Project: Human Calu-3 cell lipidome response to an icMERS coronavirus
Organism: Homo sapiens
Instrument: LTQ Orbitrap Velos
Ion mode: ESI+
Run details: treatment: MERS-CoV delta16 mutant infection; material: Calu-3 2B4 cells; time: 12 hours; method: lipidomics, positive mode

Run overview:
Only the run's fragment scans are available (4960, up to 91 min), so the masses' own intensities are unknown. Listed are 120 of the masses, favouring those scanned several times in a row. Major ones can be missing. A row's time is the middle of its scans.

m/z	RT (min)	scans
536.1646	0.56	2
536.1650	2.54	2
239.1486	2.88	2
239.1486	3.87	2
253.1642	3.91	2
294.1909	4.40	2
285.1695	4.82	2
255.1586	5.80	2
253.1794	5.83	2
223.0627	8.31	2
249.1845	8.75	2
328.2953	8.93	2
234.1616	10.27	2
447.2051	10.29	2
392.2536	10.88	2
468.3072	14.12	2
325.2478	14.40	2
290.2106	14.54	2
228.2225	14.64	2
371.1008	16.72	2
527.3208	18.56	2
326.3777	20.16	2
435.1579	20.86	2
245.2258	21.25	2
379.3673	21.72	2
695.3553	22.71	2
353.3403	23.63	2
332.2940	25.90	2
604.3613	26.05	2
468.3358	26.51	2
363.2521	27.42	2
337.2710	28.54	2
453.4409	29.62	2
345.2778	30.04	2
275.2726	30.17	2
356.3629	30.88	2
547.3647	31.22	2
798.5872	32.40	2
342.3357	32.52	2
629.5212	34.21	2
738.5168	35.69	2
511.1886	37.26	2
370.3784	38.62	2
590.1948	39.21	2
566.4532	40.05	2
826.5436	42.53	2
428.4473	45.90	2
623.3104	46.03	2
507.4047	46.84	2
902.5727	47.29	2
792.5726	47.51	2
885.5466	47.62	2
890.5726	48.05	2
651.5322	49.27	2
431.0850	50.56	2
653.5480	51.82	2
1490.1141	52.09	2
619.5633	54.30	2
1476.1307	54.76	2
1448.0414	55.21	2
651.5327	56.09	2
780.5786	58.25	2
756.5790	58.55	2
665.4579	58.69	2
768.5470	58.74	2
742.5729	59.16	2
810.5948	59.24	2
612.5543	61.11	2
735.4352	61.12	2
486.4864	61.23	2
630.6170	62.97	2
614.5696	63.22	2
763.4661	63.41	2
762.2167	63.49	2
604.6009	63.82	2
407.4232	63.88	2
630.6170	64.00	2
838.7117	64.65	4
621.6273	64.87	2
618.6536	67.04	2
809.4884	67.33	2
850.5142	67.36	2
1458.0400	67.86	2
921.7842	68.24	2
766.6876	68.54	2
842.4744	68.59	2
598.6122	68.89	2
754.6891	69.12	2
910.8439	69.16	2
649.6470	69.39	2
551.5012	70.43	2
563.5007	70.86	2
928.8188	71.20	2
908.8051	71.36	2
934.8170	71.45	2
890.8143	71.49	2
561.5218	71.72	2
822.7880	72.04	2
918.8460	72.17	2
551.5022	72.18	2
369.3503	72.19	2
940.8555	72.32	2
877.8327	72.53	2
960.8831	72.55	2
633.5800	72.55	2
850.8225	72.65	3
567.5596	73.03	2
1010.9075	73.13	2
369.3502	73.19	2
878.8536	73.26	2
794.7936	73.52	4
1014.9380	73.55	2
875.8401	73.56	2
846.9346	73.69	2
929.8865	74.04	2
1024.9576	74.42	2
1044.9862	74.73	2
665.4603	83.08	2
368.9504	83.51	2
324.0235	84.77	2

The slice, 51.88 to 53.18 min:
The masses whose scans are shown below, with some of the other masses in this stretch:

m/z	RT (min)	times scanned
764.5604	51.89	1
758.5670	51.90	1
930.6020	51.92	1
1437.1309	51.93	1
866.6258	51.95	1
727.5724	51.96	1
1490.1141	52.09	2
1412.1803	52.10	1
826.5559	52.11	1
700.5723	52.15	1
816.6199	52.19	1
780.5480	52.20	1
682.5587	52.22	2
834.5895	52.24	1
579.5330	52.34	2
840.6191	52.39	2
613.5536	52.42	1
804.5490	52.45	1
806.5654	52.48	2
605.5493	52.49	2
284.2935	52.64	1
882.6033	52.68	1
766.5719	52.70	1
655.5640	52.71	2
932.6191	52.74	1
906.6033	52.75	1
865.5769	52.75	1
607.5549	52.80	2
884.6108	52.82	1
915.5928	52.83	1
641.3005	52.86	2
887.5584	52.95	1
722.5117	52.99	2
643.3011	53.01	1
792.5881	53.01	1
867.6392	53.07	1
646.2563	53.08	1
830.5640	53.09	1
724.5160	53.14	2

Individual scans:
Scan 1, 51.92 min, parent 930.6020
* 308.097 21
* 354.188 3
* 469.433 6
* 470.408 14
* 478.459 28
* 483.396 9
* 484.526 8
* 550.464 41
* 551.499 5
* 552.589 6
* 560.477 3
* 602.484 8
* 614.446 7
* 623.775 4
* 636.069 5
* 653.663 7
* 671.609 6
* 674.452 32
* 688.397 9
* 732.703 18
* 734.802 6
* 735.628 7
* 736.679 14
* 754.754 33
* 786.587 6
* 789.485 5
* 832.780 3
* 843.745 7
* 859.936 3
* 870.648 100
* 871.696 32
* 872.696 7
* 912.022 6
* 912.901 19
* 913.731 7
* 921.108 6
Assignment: Best ion formula, uncertain: C49H89NO13P+. This scan alone may not settle the call. Some main peaks are unassigned, so the spectrum may be mixed.

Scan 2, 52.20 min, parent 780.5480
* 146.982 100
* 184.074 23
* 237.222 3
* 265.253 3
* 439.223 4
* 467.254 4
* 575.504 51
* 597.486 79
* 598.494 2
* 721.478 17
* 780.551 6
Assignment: C42H80NNaO8P+; most likely C42H80NO8P as [M+Na]+. No structure assigned. Confidence 0.82. Class: Glycerophospholipids.
Peak formulas, by exact mass:
- 146.982 C2H5NaO4P+
- 439.223 C21H37NaO6P+
- 467.254 C23H41NaO6P+
- 575.504 C37H67O4+
- 721.478 C39H71NaO8P+ (loss of C3H9N)
- 780.551 precursor

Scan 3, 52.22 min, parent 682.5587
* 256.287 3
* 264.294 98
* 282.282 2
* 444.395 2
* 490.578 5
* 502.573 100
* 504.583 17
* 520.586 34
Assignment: Ion formula C40H76NO7+; adduct and structure open. This scan alone may not settle the call.

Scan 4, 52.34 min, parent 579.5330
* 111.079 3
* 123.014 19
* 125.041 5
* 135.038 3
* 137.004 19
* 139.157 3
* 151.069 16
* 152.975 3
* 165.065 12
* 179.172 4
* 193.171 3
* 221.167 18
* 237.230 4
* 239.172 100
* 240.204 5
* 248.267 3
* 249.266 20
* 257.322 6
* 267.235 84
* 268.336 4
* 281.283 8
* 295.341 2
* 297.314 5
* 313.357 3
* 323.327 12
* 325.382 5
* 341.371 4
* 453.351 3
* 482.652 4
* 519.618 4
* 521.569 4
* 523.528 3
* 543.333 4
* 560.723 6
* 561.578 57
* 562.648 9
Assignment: Ion formula C37H71O4+; adduct and structure open. This scan alone may not settle the call. Some main peaks are unassigned, so the spectrum may be mixed.

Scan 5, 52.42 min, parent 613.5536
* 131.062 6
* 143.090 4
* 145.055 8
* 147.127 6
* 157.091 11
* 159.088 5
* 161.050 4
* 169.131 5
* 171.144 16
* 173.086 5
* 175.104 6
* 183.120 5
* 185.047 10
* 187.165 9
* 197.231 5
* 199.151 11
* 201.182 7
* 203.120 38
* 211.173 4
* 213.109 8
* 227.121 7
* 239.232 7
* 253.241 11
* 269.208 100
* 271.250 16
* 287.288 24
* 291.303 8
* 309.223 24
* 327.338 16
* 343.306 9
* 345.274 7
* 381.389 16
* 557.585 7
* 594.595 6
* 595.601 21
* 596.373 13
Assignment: Best ion formula, uncertain: C41H73O3+. This scan alone may not settle the call. Some main peaks are unassigned, so the spectrum may be mixed.

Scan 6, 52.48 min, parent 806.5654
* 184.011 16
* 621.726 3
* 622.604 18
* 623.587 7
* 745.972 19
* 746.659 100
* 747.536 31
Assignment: Best ion formula, uncertain: C46H81NO8P+. This scan alone may not settle the call. Some main peaks are unassigned, so the spectrum may be mixed.

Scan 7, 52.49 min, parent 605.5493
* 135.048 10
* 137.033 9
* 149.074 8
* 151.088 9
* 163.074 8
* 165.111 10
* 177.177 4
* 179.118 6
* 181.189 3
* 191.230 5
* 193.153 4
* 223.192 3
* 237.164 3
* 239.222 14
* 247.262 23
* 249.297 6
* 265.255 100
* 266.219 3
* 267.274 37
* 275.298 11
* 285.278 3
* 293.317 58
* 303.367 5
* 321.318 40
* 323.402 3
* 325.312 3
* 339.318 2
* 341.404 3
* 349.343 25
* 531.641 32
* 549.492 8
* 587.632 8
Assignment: Best ion formula, uncertain: C39H73O4+.

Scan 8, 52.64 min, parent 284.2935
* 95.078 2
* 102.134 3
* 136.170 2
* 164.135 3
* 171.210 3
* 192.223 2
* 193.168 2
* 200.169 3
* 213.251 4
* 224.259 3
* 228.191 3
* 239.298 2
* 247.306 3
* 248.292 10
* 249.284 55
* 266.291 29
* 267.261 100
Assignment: Best ion formula, uncertain: C18H38NO+. Some main peaks are unassigned, so the spectrum may be mixed.

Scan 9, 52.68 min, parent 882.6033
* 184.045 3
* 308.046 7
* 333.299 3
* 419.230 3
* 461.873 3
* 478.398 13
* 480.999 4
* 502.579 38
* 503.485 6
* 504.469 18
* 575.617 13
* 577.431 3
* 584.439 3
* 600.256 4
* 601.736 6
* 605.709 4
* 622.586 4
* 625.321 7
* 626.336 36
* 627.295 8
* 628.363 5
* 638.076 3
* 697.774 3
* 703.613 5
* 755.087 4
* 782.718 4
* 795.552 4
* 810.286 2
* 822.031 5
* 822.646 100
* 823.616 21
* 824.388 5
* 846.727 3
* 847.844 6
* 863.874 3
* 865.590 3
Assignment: Best ion formula, uncertain: C45H89NO13P+. This ion alone may not settle the call.

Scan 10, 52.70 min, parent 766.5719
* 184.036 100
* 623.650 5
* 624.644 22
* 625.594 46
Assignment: Best ion formula, uncertain: C44H81NO7P+. Confidence 0.78.
Peak formulas, by exact mass:
- 184.036 C4H11NO5P+
- 625.594 C43H77O2+

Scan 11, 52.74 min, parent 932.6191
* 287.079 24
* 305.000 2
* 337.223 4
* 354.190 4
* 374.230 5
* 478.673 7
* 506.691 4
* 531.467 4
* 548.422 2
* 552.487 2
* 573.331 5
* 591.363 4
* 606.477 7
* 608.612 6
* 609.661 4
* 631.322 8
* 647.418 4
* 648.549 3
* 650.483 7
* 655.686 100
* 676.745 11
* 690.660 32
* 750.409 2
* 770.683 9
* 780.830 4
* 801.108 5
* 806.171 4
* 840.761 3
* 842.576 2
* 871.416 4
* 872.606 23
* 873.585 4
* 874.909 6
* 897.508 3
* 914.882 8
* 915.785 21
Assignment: Best ion formula, uncertain: C49H91NO13P+.

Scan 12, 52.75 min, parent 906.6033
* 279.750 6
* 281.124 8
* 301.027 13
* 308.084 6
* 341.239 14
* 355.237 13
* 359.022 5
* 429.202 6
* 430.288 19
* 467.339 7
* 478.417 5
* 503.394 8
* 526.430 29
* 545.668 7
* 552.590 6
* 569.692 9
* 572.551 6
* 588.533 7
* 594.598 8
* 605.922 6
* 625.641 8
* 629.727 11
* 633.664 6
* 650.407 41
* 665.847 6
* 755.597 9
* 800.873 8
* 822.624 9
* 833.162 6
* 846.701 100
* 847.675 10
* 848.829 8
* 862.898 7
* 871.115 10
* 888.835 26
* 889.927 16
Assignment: Best ion formula, uncertain: C47H89NO13P+. Some main peaks are unassigned, so the spectrum may be mixed.

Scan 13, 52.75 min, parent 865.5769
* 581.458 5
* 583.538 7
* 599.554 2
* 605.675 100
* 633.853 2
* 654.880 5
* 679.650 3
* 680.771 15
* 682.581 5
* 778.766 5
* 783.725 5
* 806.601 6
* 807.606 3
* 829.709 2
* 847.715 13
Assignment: Best ion formula, uncertain: C45H86O13P+. This ion alone may not settle the call. Some main peaks are unassigned, so the spectrum may be mixed.

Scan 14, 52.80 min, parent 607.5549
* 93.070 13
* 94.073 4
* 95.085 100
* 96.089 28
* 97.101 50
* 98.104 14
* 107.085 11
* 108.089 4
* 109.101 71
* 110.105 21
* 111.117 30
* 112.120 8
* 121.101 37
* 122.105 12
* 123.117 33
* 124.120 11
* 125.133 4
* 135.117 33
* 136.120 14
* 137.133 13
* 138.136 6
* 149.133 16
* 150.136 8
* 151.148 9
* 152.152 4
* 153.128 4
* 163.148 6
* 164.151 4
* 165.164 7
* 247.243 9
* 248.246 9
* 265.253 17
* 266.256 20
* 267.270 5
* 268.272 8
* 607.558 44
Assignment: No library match. Candidate ion formulas, none certain: C41H71N2O+ 0.15. By mass alone: 165.164 C12H21+, 163.148 C12H19+, 151.148 C11H19+, 149.133 C11H17+, 137.133 C10H17+, 135.117 C10H15+, 123.117 C9H15+, 121.101 C9H13+, 111.117 C8H15+, 109.101 C8H13+, 107.085 C8H11+, 97.101 C7H13+, 95.085 C7H11+, 93.070 C7H9+.

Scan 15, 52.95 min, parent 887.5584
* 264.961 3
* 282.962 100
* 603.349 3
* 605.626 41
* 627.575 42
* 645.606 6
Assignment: Probably PI 36:1, C45H85O13P, as [M+Na]+. This scan alone may not settle the call. Confidence 0.75.
Peak formulas, by exact mass:
- 605.626 C41H81O2+

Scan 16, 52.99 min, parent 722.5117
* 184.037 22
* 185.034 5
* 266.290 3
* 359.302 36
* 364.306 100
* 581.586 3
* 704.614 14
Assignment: Ion formula C41H73NO7P+; adduct and structure open. This scan alone may not settle the call.

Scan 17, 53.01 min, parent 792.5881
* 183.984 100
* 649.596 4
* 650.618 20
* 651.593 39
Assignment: Best ion formula, uncertain: C46H83NO7P+. Some main peaks are unassigned, so the spectrum may be mixed.

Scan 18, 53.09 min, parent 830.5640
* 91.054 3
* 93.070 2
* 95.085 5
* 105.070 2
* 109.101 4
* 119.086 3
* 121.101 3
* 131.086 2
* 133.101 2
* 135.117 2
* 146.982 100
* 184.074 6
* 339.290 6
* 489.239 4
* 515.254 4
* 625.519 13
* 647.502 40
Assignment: C46H82NNaO8P+; most likely C46H82NO8P as [M+Na]+. No structure assigned. Confidence 0.74. Class: Glycerophospholipids.
Peak formulas, by exact mass:
- 95.085 C7H11+
- 146.982 C2H5NaO4P+
- 339.290 C21H39O3+

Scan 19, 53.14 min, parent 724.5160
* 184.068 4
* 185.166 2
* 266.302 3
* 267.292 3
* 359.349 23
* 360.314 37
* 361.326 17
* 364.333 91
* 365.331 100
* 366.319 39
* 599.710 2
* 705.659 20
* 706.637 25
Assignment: Best ion formula, uncertain: C41H73NO7P+. The selected precursor is its M+2 isotope peak. Confidence 0.57.

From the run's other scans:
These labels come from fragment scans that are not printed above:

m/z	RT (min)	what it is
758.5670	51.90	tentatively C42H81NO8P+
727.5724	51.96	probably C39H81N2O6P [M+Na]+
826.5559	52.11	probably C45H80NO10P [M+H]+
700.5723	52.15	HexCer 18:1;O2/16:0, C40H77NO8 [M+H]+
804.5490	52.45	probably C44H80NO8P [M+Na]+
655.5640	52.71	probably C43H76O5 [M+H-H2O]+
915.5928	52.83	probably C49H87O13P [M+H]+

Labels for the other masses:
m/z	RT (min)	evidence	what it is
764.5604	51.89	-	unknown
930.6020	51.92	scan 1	tentatively C49H89NO13P+ (the spectrum may be mixed)
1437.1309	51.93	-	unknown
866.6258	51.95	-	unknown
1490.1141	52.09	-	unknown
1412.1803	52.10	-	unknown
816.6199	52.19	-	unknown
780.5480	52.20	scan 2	probably C42H80NO8P [M+Na]+
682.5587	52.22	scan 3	probably C40H76NO7+
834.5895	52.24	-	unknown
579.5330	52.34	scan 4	probably C37H71O4+ (the spectrum may be mixed)
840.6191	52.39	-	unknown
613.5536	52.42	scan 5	tentatively C41H73O3+ (the spectrum may be mixed)
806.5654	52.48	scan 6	tentatively C46H81NO8P+ (the spectrum may be mixed)
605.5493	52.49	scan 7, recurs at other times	tentatively C39H73O4+ (perhaps background, or a peak's tail)
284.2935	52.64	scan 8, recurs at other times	tentatively C18H38NO+ (the spectrum may be mixed) (perhaps background, or a peak's tail)
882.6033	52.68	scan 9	tentatively C45H89NO13P+
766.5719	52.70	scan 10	tentatively C44H81NO7P+
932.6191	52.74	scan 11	tentatively C49H91NO13P+
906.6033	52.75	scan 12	tentatively C47H89NO13P+ (the spectrum may be mixed)
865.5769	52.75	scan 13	tentatively C45H86O13P+ (the spectrum may be mixed)
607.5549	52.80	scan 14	unknown
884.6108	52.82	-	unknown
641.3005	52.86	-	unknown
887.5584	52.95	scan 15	likely PI 36:1, C45H85O13P [M+Na]+
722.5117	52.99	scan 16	probably C41H73NO7P+
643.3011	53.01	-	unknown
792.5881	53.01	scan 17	tentatively C46H83NO7P+ (the spectrum may be mixed)
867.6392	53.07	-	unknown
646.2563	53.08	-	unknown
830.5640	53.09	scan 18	probably C46H82NO8P [M+Na]+
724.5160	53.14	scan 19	perhaps an isotope peak of C41H73NO7P+